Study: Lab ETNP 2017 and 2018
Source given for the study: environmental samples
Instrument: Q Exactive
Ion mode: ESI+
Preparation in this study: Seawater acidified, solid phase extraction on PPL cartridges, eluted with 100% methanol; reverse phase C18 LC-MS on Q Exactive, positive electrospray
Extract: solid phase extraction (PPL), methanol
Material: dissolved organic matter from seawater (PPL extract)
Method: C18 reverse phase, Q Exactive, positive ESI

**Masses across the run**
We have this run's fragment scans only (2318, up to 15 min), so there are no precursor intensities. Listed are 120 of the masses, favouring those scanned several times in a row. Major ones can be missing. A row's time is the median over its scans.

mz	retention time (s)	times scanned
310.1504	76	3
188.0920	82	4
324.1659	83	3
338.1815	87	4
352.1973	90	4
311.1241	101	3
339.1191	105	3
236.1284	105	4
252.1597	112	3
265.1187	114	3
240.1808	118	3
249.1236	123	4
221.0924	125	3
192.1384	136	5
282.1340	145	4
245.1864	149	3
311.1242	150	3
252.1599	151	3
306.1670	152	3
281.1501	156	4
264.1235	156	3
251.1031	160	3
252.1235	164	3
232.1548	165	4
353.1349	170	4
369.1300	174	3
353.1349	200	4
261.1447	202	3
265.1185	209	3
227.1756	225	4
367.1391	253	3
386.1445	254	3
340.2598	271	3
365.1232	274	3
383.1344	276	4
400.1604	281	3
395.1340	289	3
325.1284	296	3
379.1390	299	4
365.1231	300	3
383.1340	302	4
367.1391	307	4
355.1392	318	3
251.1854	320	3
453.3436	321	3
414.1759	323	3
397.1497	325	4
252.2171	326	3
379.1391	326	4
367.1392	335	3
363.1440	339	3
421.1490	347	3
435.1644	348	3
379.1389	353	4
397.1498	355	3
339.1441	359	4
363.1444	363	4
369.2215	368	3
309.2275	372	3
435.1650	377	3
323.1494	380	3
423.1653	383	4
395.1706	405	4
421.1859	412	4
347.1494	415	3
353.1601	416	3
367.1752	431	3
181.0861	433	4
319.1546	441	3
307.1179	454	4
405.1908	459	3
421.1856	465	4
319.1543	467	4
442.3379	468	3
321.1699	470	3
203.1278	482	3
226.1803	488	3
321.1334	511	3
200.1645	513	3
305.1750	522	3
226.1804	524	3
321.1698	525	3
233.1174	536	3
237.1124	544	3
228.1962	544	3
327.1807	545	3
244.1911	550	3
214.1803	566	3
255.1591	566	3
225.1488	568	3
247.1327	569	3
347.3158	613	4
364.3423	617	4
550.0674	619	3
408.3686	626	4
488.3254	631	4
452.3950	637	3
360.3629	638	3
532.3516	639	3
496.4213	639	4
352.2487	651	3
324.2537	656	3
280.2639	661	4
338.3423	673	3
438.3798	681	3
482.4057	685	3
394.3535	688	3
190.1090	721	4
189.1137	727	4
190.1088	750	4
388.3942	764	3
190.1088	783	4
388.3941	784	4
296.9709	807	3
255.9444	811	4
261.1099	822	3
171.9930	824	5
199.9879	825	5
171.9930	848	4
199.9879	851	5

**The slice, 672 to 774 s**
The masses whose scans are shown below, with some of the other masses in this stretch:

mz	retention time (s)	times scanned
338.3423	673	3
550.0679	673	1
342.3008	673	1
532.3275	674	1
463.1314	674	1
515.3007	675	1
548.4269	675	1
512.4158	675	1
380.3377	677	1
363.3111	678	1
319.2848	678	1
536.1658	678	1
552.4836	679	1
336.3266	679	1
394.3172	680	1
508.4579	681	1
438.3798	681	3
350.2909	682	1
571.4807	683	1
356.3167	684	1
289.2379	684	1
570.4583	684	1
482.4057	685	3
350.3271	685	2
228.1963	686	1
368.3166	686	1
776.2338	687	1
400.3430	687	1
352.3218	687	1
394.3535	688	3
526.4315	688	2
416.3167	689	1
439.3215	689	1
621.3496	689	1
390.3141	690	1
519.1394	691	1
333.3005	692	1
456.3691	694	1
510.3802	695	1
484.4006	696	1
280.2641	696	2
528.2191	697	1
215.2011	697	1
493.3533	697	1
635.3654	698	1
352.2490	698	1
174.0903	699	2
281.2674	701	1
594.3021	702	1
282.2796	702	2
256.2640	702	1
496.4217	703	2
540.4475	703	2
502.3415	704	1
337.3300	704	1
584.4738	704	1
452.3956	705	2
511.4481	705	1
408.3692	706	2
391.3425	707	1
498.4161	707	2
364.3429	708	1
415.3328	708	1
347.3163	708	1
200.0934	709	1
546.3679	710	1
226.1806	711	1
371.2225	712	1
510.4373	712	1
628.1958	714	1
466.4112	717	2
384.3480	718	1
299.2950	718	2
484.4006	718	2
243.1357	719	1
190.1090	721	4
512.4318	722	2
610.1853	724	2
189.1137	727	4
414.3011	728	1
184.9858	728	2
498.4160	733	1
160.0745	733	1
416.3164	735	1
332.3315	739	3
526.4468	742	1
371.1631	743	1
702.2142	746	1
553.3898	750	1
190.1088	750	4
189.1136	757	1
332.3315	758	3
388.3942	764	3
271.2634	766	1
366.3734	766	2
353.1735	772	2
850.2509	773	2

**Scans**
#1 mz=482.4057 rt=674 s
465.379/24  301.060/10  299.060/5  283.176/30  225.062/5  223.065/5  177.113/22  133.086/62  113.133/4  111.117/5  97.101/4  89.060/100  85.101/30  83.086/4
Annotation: C25H56NO7+; most likely C25H52O7 as [M+NH4]+. No structure assigned. Estimated probability 0.97. Likely class: Organooxygen compounds.
Peak formulas, by exact mass: 85.101 C6H13+ | 97.101 C7H13+ | 111.117 C8H15+ | 113.133 C8H17+ | 283.176 C12H27O7+ (C13H29N lost) | 465.379 C25H53O7+ (NH3 lost)

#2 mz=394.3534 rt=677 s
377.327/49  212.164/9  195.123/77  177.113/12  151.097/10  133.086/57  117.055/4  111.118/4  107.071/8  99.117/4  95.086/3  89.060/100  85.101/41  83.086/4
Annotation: C21H48NO5+; most likely C21H44O5 as [M+NH4]+. No structure assigned. Estimated probability 0.98. Likely class: Organooxygen compounds.
Peak formulas, by exact mass: 85.101 C6H13+ | 107.071 C4H11O3+ | 111.118 C8H15+ | 117.055 C5H9O3+ | 151.097 C6H15O4+ | 195.123 C8H19O5+ (C13H29N lost) | 212.164 C12H22NO2+ | 377.327 C21H45O5+ (NH3 lost)
Structure candidates for C21H44O5 [M+NH4]+, most likely first: 2-[2-[2-(2-tridecoxyethoxy)ethoxy]ethoxy]ethanol, CCCCCCCCCCCCCOCCOCCOCCOCCO: 39% | 2-[2-[2-[2-(11-methyldodecoxy)ethoxy]ethoxy]ethoxy]ethanol, CC(C)CCCCCCCCCCOCCOCCOCCOCCO: 11% | CCCCCCCCCC(C)CCOCCOCCOCCOCCO (in silico): 3% | other: 47%

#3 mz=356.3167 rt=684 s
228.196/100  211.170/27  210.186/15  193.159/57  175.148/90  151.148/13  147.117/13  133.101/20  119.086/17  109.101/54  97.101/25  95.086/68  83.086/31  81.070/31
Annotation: Composition C21H42NO3+; not identified further. Estimated probability 0.94.
Peak formulas, by exact mass: 81.070 C6H9+ | 83.086 C6H11+ | 95.086 C7H11+ | 97.101 C7H13+ | 109.101 C8H13+ | 119.086 C9H11+ | 133.101 C10H13+ | 147.117 C11H15+ | 151.148 C11H19+ | 175.148 C13H19+ | 193.159 C13H21O+ | 210.186 C13H24NO+ (C8H18O2 lost) | 211.170 C13H23O2+ (C8H19NO lost) | 228.196 C13H26NO2+ (C8H16O lost)

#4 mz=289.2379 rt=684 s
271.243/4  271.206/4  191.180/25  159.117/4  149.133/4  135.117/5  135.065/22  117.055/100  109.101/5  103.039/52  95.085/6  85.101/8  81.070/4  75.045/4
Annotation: C16H33O4+; most likely C16H32O4 as [M+H]+. No structure assigned. Estimated probability 0.91.
Peak formulas, by exact mass: 75.045 C3H7O2+ | 81.070 C6H9+ | 85.101 C6H13+ | 95.085 C7H11+ | 103.039 C4H7O3+ (C12H26O lost) | 109.101 C8H13+ | 117.055 C5H9O3+ (C11H24O lost) | 135.065 C5H11O4+ (C11H22 lost) | 135.117 C10H15+ | 191.180 C14H23+

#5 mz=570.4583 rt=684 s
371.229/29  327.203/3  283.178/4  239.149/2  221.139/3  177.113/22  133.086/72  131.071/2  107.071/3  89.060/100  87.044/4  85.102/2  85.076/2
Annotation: C29H64NO9+; most likely C29H60O9 as [M+NH4]+. No structure assigned. Estimated probability 0.96. Likely class: Organooxygen compounds.
Peak formulas, by exact mass: 87.044 C4H7O2+ | 89.060 C4H9O2+ | 133.086 C6H13O3+ | 177.113 C8H17O4+ | 371.229 C16H35O9+ (C13H29N lost)
Structure candidates for C29H60O9 [M+NH4]+, most likely first: CCCCCCCCCCCC(C)OCCOCCOCCOCCOCCOCCOCCOCCO: 26% | CCCCCCCCCCCCCOCCOCCOCCOCCOCCOCCOCCOCCO: 14% | CCCCCCCCCCC(CC)OCCOCCOCCOCCOCCOCCOCCOCCO (in silico): 4% | CCCCCCC(CCCCCC)OCCOCCOCCOCCOCCOCCOCCOCCO (in silico): 3% | other: 53%

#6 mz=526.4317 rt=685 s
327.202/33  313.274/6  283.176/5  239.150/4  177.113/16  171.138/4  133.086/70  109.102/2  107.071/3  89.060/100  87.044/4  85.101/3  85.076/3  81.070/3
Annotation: C27H60NO8+; most likely C27H56O8 as [M+NH4]+. No structure assigned. Estimated probability 0.98. Likely class: Organooxygen compounds.
Peak formulas, by exact mass: 171.138 C10H19O2+ | 283.176 C12H27O7+ | 327.202 C14H31O8+ (C13H29N lost)
Structure candidates for C27H56O8 [M+NH4]+, most likely first: CCCCCCCCCCCCCOCCOCCOCCOCCOCCOCCOCCO: 19% | CCCCCCCCCCCC(C)OCCOCCOCCOCCOCCOCCOCCO (in silico): 10% | other: 71%

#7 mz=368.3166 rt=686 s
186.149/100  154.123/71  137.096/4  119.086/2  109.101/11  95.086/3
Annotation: C22H42NO3+; most likely C22H41NO3 as [M+H]+. No structure assigned. Estimated probability 0.98.
Peak formulas, by exact mass: 109.101 C8H13+ | 154.123 C9H16NO+ | 186.149 C10H20NO2+ (C12H22O lost)

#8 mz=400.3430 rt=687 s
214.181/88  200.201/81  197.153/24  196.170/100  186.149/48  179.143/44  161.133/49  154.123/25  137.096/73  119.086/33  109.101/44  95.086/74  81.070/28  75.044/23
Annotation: Composition C23H46NO4+; not identified further. Estimated probability 0.97.
Peak formulas, by exact mass: 75.044 C3H7O2+ | 81.070 C6H9+ | 95.086 C7H11+ | 109.101 C8H13+ | 119.086 C9H11+ | 137.096 C9H13O+ | 154.123 C9H16NO+ | 161.133 C12H17+ | 179.143 C12H19O+ | 186.149 C10H20NO2+ | 196.170 C12H22NO+ | 197.153 C12H21O2+ | 200.201 C12H26NO+ | 214.181 C12H24NO2+ (C11H22O2 lost)

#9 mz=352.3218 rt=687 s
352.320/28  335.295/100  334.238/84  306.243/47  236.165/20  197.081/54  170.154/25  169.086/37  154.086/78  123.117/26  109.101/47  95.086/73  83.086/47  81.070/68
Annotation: Composition C22H42NO2+; not identified further. Estimated probability 0.97.
Peak formulas, by exact mass: 81.070 C6H9+ | 83.086 C6H11+ | 95.086 C7H11+ | 109.101 C8H13+ | 123.117 C9H15+ | 154.086 C8H12NO2+ (C14H30 lost) | 170.154 C10H20NO+ (C12H22O lost) | 335.295 C22H39O2+ (NH3 lost) | 352.320 C22H42NO2+ precursor

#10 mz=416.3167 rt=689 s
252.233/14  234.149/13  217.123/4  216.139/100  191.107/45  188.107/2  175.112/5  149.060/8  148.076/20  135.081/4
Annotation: Composition C26H42NO3+; not identified further. Estimated probability 0.98.
Peak formulas, by exact mass: 135.081 C9H11O+ | 148.076 C9H10NO+ | 149.060 C9H9O2+ | 175.112 C12H15O+ | 191.107 C12H15O2+ | 216.139 C14H18NO+ | 217.123 C14H17O2+ (C12H25NO lost) | 234.149 C14H20NO2+ (C12H22O lost) | 252.233 C16H30NO+ (C10H12O2 lost)

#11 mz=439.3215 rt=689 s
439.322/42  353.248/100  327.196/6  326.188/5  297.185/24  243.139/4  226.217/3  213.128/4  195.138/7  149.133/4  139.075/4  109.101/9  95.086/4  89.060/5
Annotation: Composition C29H43O3+; not identified further. Estimated probability 0.97.
Peak formulas, by exact mass: 95.086 C7H11+ | 109.101 C8H13+ | 195.138 C12H19O2+ | 297.185 C20H25O2+ (C9H18O lost) | 327.196 C21H27O3+ (C8H16 lost) | 353.248 C24H33O2+ (C5H10O lost) | 439.322 C29H43O3+ precursor

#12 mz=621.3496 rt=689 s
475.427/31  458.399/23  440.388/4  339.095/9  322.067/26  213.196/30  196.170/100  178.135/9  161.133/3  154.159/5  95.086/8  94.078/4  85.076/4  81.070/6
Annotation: Low-mass fragments fit 154.159 C10H20N+, 95.086 C7H11+, 81.070 C6H9+.

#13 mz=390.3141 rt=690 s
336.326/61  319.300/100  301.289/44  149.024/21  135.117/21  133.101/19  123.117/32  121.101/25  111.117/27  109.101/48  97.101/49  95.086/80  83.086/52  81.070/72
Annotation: Low-mass fragments fit 135.117 C10H15+, 133.101 C10H13+, 123.117 C9H15+, 121.101 C9H13+, 111.117 C8H15+, 109.101 C8H13+, 97.101 C7H13+, 95.086 C7H11+, 83.086 C6H11+, 81.070 C6H9+.

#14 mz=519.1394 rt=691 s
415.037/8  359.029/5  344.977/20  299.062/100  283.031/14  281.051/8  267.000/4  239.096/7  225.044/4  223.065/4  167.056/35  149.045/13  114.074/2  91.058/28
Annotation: Likely siloxane background ion. Estimated probability 0.95.

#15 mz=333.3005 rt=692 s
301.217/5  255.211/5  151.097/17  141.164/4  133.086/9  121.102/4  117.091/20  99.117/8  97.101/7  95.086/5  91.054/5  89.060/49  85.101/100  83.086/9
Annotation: C19H41O4+; most likely C19H40O4 as [M+H]+. No structure assigned. Estimated probability 0.96. Likely class: Organooxygen compounds.
Peak formulas, by exact mass: 83.086 C6H11+ | 85.101 C6H13+ | 91.054 C7H7+ | 95.086 C7H11+ | 97.101 C7H13+ | 99.117 C7H15+ | 117.091 C6H13O2+ | 151.097 C6H15O4+ (C13H26 lost)
Structure candidates for C19H40O4 [M+H]+, most likely first: 1-[1-(1-decoxypropan-2-yloxy)propan-2-yloxy]propan-2-ol, CCCCCCCCCCOCC(C)OCC(C)OCC(C)O: 26% | 2-[2-(2-tridecoxyethoxy)ethoxy]ethanol, CCCCCCCCCCCCCOCCOCCOCCO: 11% | CC(CO)OCC(C)OCC(C)OC(C)(C)C(C)CC(C)(C)C: 3% | other: 60%

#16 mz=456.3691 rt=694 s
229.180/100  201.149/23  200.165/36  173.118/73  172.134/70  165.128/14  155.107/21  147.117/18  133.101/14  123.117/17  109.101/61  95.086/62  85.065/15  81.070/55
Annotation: Tentative composition C26H50NO5+. Estimated probability 0.87.
Peak formulas, by exact mass: 81.070 C6H9+ | 85.065 C5H9O+ | 95.086 C7H11+ | 109.101 C8H13+ | 123.117 C9H15+ | 133.101 C10H13+ | 147.117 C11H15+ | 155.107 C9H15O2+ | 165.128 C11H17O+ | 172.134 C9H18NO2+ | 173.118 C9H17O3+ | 200.165 C11H22NO2+ | 201.149 C11H21O3+ | 229.180 C13H25O3+

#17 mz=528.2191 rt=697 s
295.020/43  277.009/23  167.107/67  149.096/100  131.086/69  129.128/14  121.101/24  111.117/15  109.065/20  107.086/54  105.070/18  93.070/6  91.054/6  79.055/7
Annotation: Tentative formulas, best first: C23H34N3O11+, score 0.54. Top candidate: [M+H]+ of C23H33N3O11. Assuming C23H34N3O11+: assigned ions: 295.020 C11H7N2O8+, 167.107 C10H15O2+, 149.096 C10H13O+, 131.086 C10H11+, 129.128 C8H17O+, 121.101 C9H13+, 111.117 C8H15+, 109.065 C7H9O+, 107.086 C8H11+, 105.070 C8H9+, 93.070 C7H9+, 91.054 C7H7+, 79.055 C6H7+.

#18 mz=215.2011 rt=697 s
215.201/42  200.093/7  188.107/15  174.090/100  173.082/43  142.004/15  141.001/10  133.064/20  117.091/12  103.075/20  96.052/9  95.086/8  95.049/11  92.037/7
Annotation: Tentative composition C13H27O2+. The call may need more than this one scan. Some main peaks are unassigned, so the spectrum may be mixed.

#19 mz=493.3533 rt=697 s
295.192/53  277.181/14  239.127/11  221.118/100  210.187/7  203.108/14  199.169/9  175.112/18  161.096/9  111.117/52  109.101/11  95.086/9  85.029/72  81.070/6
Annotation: Tentative composition C29H49O6+. Estimated probability 0.83.
Peak formulas, by exact mass: 81.070 C6H9+ | 85.029 C4H5O2+ | 95.086 C7H11+ | 109.101 C8H13+ | 111.117 C8H15+ | 161.096 C11H13O+ | 175.112 C12H15O+ | 199.169 C12H23O2+ | 203.108 C13H15O2+ | 221.118 C13H17O3+ | 239.127 C13H19O4+ | 277.181 C17H25O3+

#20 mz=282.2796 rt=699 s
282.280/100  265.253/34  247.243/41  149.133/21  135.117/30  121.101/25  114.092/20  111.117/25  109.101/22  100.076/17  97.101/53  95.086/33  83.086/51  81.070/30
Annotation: A weak lead: FA 18:1 amide, C18H35NO, [M+H]+. Estimated probability 0.52.
Peak formulas, by exact mass: 81.070 C6H9+ | 83.086 C6H11+ (C12H25NO lost) | 95.086 C7H11+ (C11H25NO lost) | 97.101 C7H13+ (C11H23NO lost) | 100.076 C5H10NO+ (C13H26 lost) | 109.101 C8H13+ (C10H23NO lost) | 111.117 C8H15+ (C10H21NO lost) | 114.092 C6H12NO+ (C12H24 lost) | 121.101 C9H13+ | 135.117 C10H15+ | 149.133 C11H17+ | 247.243 C18H31+ (H2O + NH3 lost) | 265.253 C18H33O+ (NH3 lost) | 282.280 C18H36NO+ precursor

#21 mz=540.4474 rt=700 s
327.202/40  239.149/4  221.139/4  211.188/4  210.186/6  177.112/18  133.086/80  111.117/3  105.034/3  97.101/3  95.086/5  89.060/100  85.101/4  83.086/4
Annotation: [M+NH4]+ of C28H58O8; a weak lead is CCCCCCCCCCCCCCOCCOCCOCCOCCOCCOCCOCCO or something close to it. Estimated probability 0.59. Likely class: Organooxygen compounds.
Peak formulas, by exact mass: 95.086 C7H11+ | 210.186 C13H24NO+ | 327.202 C14H31O8+

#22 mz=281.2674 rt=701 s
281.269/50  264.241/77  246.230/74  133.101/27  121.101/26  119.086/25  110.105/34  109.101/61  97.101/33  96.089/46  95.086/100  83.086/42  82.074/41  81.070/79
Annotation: Tentative formulas, best first: C14H34N4Na+, score 0.22. Mass differences fit NH3 to 264.241, H2O + NH3 to 246.230. Low-mass fragments fit 81.070 C6H9+.

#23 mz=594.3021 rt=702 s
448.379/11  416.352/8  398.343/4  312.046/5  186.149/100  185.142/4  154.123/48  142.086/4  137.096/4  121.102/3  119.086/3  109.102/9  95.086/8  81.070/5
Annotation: Tentative formulas, best first: C29H44N3O10+, score 0.19. Low-mass fragments fit 154.123 C9H16NO+, 109.102 C8H13+, 95.086 C7H11+.

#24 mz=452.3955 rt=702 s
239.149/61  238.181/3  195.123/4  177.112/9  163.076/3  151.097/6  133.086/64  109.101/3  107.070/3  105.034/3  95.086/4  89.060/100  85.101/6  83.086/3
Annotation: Likely CCCCCCCCCCCCCCOCCOCCOCCOCCOCCO or a close isomer (C24H50O6, [M+NH4]+). Estimated probability 0.74. Likely class: Organooxygen compounds.
Peak formulas, by exact mass: 85.101 C6H13+ | 95.086 C7H11+ | 151.097 C6H15O4+ | 195.123 C8H19O5+ | 239.149 C10H23O6+

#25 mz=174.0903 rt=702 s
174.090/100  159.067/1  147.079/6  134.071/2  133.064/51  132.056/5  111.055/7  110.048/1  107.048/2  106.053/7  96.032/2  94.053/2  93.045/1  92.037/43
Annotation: Mass differences fit HCN to 147.079. Low-mass fragments fit 132.056 C7H6N3+.

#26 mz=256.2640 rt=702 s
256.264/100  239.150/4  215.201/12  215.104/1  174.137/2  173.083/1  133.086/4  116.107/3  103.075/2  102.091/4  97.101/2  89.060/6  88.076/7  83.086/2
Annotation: Tentative composition C16H34NO+.

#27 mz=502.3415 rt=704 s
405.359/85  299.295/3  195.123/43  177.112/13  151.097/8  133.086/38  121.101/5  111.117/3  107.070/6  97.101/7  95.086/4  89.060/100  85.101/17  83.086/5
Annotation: [M+NH4]+ of C23H48O8S; a weak lead is CCCCCCCCCCCCCCCOCCOCCOCCOCCOS(=O)(=O)O or something close to it. Estimated probability 0.64. Likely class: Organic sulfuric acids and derivatives.
Peak formulas, by exact mass: 83.086 C6H11+ | 85.101 C6H13+ | 89.060 C4H9O2+ | 97.101 C7H13+ | 107.070 C4H11O3+ | 121.101 C9H13+ | 133.086 C6H13O3+ | 151.097 C6H15O4+ | 177.112 C8H17O4+ | 195.123 C8H19O5+ | 405.359 C23H49O5+ (H3NO3S lost)

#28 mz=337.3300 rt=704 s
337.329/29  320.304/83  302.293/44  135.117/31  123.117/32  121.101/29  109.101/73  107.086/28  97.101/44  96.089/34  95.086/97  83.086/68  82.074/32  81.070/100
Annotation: A weak lead: FA 22:2 amide, C22H41NO, [M+H]+. What was isolated is the M+1 isotope of that ion. Estimated probability 0.51.

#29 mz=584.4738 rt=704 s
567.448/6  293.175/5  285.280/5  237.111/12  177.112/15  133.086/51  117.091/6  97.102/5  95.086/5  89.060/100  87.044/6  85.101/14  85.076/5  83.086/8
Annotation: [M+NH4]+ of C30H62O9; a weak lead is CCCCCCCCCCCCCCOCCOCCOCCOCCOCCOCCOCCOCCO or something close to it. Estimated probability 0.64. Likely class: Organooxygen compounds.
Peak formulas, by exact mass: 83.086 C6H11+ | 85.101 C6H13+ | 87.044 C4H7O2+ | 89.060 C4H9O2+ | 95.086 C7H11+ | 97.102 C7H13+ | 117.091 C6H13O2+ | 133.086 C6H13O3+ | 177.112 C8H17O4+ | 285.280 C18H37O2+ | 293.175 C17H25O4+ | 567.448 C30H63O9+ (NH3 lost)

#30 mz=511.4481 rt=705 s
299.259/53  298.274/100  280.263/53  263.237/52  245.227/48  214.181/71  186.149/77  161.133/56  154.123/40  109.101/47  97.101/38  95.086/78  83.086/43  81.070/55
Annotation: Tentative composition C30H59N2O4+. Another ion of the same compound would help confirm this. Estimated probability 0.57.
Peak formulas, by exact mass: 81.070 C6H9+ | 83.086 C6H11+ | 95.086 C7H11+ | 97.101 C7H13+ | 109.101 C8H13+ | 154.123 C9H16NO+ | 161.133 C12H17+ | 186.149 C10H20NO2+ | 214.181 C12H24NO2+ | 245.227 C18H29+ | 263.237 C18H31O+ | 280.263 C18H34NO+ | 298.274 C18H36NO2+ | 299.259 C18H35O3+

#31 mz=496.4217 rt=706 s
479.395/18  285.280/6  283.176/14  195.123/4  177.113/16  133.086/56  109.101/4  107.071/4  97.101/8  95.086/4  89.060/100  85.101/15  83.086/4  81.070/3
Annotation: [M+NH4]+ of C26H54O7; a weak lead is 3,6,9,12,15,18-Hexaoxadotriacontan-1-ol, CCCCCCCCCCCCCCOCCOCCOCCOCCOCCOCCO or something close to it. Estimated probability 0.59. Likely class: Organooxygen compounds.
Peak formulas, by exact mass: 83.086 C6H11+ | 85.101 C6H13+ | 95.086 C7H11+ | 97.101 C7H13+ | 195.123 C8H19O5+ | 283.176 C12H27O7+ | 479.395 C26H55O7+ (NH3 lost)

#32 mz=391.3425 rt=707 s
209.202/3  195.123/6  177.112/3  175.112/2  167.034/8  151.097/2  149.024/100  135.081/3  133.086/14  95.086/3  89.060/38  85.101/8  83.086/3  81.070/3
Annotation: Composition C22H47O5+; not identified further.

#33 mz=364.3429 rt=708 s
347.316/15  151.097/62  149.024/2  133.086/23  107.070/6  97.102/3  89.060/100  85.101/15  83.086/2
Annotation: [M+NH4]+ of C20H42O4; a weak lead is 2-[2-(2-tetradecoxyethoxy)ethoxy]ethanol, CCCCCCCCCCCCCCOCCOCCOCCO or something close to it. Estimated probability 0.61. Likely class: Organooxygen compounds.
Peak formulas, by exact mass: 85.101 C6H13+ | 107.070 C4H11O3+ | 151.097 C6H15O4+ | 347.316 C20H43O4+ (NH3 lost)

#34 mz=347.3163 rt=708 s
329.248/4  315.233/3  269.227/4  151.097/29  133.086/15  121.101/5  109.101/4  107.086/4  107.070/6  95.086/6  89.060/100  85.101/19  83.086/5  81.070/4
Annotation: Comes out with scan 33, and together they fit one molecule, C20H42O4, as [M+NH4]+ there and [M+H]+ here. Likely 2-[2-(2-tetradecoxyethoxy)ethoxy]ethanol, CCCCCCCCCCCCCCOCCOCCOCCO or a close isomer (C20H42O4, [M+H]+). Estimated probability 0.71. Likely class: Organooxygen compounds.
Peak formulas, by exact mass: 81.070 C6H9+ | 83.086 C6H11+ | 85.101 C6H13+ | 95.086 C7H11+ | 107.070 C4H11O3+ | 121.101 C9H13+ | 151.097 C6H15O4+ (C14H28 lost)

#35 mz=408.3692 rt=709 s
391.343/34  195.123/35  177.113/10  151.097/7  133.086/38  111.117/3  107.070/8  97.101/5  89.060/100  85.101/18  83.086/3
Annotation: [M+NH4]+ of C22H46O5; a weak lead is 2-[2-[2-(2-tetradecoxyethoxy)ethoxy]ethoxy]ethanol, CCCCCCCCCCCCCCOCCOCCOCCOCCO or something close to it. Estimated probability 0.69. Likely class: Organooxygen compounds.
Peak formulas, by exact mass: 85.101 C6H13+ | 97.101 C7H13+ | 107.070 C4H11O3+ | 151.097 C6H15O4+ | 195.123 C8H19O5+ | 391.343 C22H47O5+ (NH3 lost)

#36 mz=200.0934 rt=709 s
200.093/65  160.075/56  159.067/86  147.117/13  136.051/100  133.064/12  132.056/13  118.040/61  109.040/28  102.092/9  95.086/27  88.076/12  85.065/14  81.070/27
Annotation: Composition C10H10N5+; not identified further. Estimated probability 0.93.
Peak formulas, by exact mass: 118.040 C6H4N3+ (C4H6N2 lost) | 132.056 C7H6N3+ (C3H4N2 lost) | 133.064 C7H7N3+• | 159.067 C8H7N4+ (C2H3N lost) | 160.075 C8H8N4+• | 200.093 C10H10N5+ precursor

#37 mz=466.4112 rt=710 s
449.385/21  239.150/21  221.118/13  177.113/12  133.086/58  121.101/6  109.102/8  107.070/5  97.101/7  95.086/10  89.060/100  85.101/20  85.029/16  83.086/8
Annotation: [M+NH4]+ of C25H52O6; a weak lead is CCCCCCCCCCCCCCCOCCOCCOCCOCCOCCO or something close to it. Estimated probability 0.51. Likely class: Organooxygen compounds.
Peak formulas, by exact mass: 83.086 C6H11+ | 85.029 C4H5O2+ | 85.101 C6H13+ | 95.086 C7H11+ | 97.101 C7H13+ | 107.070 C4H11O3+ | 109.102 C8H13+ | 121.101 C9H13+ | 239.150 C10H23O6+ | 449.385 C25H53O6+ (NH3 lost)

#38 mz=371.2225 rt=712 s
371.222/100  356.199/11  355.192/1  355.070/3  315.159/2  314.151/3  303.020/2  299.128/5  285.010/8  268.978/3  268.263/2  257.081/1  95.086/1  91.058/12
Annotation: Likely siloxane background ion. This scan alone may not settle the call. Estimated probability 0.93.

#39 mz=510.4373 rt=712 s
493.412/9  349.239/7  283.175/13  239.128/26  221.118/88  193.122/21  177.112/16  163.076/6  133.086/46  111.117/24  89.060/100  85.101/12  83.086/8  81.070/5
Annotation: C27H60NO7+; most likely C27H56O7 as [M+NH4]+. No structure assigned. Estimated probability 0.91. Likely class: Organooxygen compounds. This scan alone may not settle the call.
Peak formulas, by exact mass: 81.070 C6H9+ | 83.086 C6H11+ | 85.101 C6H13+ | 111.117 C8H15+ | 163.076 C10H11O2+ | 193.122 C12H17O2+ | 283.175 C12H27O7+ | 493.412 C27H57O7+ (NH3 lost)
Structure candidates for C27H56O7 [M+NH4]+, most likely first: CCCCCCCCCCCCCCCOCCOCCOCCOCCOCCOCCO: 45% | other: 55%

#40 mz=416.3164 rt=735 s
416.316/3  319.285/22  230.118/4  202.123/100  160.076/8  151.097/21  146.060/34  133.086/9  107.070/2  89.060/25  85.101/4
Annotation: C26H42NO3+; most likely C26H41NO3 as [M+H]+. No structure assigned. Estimated probability 0.84.
Peak formulas, by exact mass: 146.060 C9H8NO+ | 160.076 C10H10NO+ | 202.123 C13H16NO+ | 416.316 C26H42NO3+ precursor
Structure candidates for C26H41NO3 [M+H]+, most likely first: CCCCCCCCCCCCOC(=O)C(CC(C)C)N1Cc2ccccc2C1=O (in silico): 10% | other: 90%

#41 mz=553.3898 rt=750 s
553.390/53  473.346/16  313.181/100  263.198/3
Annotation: Tentative composition C35H53O5+. Estimated probability 0.72.
Peak formulas, by exact mass: 313.181 C20H25O3+ | 553.390 C35H53O5+ precursor
Structure candidates for C35H52O5 [M+H]+, most likely first: 8-Hydroxyhyperforin 8,1-hemiacetal, CC(C)=CCCC1(C)C(CC=C(C)C)CC2(CC=C(C)C)C(=O)C3(CC=C(C)C)OC2(O)C1(C(=O)C(C)C)C3=O: 28% | other: 72%

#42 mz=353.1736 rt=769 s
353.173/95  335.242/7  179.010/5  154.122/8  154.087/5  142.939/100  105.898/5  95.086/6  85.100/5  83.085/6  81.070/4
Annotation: Low-mass fragments fit 95.086 C7H11+, 83.085 C6H11+.

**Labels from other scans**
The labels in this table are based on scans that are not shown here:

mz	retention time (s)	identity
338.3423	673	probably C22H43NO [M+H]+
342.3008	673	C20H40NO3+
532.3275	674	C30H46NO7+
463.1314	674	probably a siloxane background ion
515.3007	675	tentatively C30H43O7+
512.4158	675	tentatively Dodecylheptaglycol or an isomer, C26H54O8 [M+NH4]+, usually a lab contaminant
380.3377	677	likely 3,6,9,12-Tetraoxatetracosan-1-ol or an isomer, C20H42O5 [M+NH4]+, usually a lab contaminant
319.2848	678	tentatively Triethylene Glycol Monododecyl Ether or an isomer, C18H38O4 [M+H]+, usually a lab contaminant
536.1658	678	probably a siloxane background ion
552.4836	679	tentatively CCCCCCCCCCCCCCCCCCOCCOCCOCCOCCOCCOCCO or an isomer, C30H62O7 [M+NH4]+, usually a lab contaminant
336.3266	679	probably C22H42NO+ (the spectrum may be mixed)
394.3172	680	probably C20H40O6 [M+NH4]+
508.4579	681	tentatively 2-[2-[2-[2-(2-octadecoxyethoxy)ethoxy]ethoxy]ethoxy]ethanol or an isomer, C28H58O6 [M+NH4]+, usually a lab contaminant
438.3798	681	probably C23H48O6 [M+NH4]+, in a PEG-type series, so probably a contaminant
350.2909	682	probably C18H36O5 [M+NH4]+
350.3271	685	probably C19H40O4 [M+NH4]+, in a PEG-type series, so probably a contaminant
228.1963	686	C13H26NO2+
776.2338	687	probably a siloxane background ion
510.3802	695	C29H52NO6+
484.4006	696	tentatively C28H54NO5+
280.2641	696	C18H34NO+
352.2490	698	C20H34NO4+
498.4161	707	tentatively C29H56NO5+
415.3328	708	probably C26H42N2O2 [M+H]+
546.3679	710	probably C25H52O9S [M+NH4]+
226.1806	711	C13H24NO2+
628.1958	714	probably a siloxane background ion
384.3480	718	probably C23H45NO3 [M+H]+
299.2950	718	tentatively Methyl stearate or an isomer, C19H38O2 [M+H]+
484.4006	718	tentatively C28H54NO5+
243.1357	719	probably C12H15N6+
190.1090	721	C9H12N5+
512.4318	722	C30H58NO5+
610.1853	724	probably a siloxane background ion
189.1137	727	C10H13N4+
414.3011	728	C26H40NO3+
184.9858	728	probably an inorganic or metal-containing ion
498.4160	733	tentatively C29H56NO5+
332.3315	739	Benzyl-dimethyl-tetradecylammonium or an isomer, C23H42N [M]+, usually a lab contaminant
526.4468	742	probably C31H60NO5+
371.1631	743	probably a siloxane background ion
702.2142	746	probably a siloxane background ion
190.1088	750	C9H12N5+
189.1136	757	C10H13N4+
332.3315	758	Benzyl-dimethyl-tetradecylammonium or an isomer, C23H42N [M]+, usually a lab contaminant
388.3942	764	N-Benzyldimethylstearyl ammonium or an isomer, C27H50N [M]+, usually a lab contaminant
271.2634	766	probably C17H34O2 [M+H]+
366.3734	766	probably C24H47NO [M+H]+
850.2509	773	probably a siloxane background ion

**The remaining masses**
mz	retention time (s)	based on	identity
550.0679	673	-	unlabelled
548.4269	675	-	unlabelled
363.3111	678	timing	probably [M+H]+ of the molecule that gives 380.3377 (likely 3,6,9,12-Tetraoxatetracosan-1-ol or an isomer), usually a lab contaminant
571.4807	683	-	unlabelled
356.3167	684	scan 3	C21H42NO3+
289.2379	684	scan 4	probably C16H32O4 [M+H]+
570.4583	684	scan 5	probably C29H60O9 [M+NH4]+, in a PEG-type series, so probably a contaminant
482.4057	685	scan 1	probably C25H52O7 [M+NH4]+, in a PEG-type series, so probably a contaminant
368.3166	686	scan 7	probably C22H41NO3 [M+H]+
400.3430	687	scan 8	C23H46NO4+
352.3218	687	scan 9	C22H42NO2+
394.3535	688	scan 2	probably C21H44O5 [M+NH4]+, in a PEG-type series, so probably a contaminant
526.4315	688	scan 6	probably C27H56O8 [M+NH4]+, in a PEG-type series, so probably a contaminant
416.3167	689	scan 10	C26H42NO3+
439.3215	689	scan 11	C29H43O3+
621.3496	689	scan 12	unlabelled
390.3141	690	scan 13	unlabelled
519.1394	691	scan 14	probably a siloxane background ion
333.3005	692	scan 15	probably C19H40O4 [M+H]+
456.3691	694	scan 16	tentatively C26H50NO5+
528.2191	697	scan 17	unlabelled
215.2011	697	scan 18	tentatively C13H27O2+ (the spectrum may be mixed)
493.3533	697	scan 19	tentatively C29H49O6+
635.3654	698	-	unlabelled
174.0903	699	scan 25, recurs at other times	unlabelled (perhaps background, or a peak's tail)
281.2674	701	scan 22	unlabelled
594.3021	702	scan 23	unlabelled
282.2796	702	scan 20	tentatively FA 18:1 amide, C18H35NO [M+H]+, usually a lab contaminant
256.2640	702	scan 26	tentatively C16H34NO+
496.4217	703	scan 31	tentatively 3,6,9,12,15,18-Hexaoxadotriacontan-1-ol or an isomer, C26H54O7 [M+NH4]+, usually a lab contaminant
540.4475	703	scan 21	tentatively CCCCCCCCCCCCCCOCCOCCOCCOCCOCCOCCOCCO or an isomer, C28H58O8 [M+NH4]+, usually a lab contaminant
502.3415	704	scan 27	tentatively CCCCCCCCCCCCCCCOCCOCCOCCOCCOS(=O)(=O)O or an isomer, C23H48O8S [M+NH4]+, usually a lab contaminant
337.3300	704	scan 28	perhaps an isotope peak of C22H42NO+
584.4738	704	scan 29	tentatively CCCCCCCCCCCCCCOCCOCCOCCOCCOCCOCCOCCOCCO or an isomer, C30H62O9 [M+NH4]+, usually a lab contaminant
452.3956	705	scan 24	likely CCCCCCCCCCCCCCOCCOCCOCCOCCOCCO or an isomer, C24H50O6 [M+NH4]+, usually a lab contaminant
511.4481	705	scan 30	tentatively C30H59N2O4+
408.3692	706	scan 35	tentatively 2-[2-[2-(2-tetradecoxyethoxy)ethoxy]ethoxy]ethanol or an isomer, C22H46O5 [M+NH4]+, usually a lab contaminant
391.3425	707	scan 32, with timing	probably [M+H]+ of the molecule that gives 408.3692 (C22H46O5), usually a lab contaminant
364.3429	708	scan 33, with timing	probably [M+NH4]+ of the molecule that gives 347.3163 (likely 2-[2-(2-tetradecoxyethoxy)ethoxy]ethanol or an isomer), usually a lab contaminant
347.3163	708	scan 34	likely 2-[2-(2-tetradecoxyethoxy)ethoxy]ethanol or an isomer, C20H42O4 [M+H]+, usually a lab contaminant
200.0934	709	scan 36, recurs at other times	C10H10N5+ (perhaps background, or a peak's tail)
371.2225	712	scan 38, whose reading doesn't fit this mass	unlabelled
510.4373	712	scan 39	probably C27H56O7 [M+NH4]+
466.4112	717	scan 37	tentatively CCCCCCCCCCCCCCCOCCOCCOCCOCCOCCO or an isomer, C25H52O6 [M+NH4]+, usually a lab contaminant
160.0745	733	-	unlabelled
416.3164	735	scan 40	probably C26H41NO3 [M+H]+
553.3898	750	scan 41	tentatively C35H53O5+
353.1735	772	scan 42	unlabelled

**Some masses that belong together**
- At 677 s, 2 masses probably come from one molecule, likely 3,6,9,12-Tetraoxatetracosan-1-ol or an isomer (C20H42O5), usually a lab contaminant: 380.3377 [M+NH4]+ and 363.3111 [M+H]+.
- At 706 s, 2 masses probably come from one molecule, tentatively 2-[2-[2-(2-tetradecoxyethoxy)ethoxy]ethoxy]ethanol or an isomer (C22H46O5), usually a lab contaminant: 408.3692 [M+NH4]+ and 391.3425 [M+H]+.
- At 708 s, 2 masses probably come from one molecule, likely 2-[2-(2-tetradecoxyethoxy)ethoxy]ethanol or an isomer (C20H42O4), usually a lab contaminant: 347.3163 [M+H]+ and 364.3429 [M+NH4]+.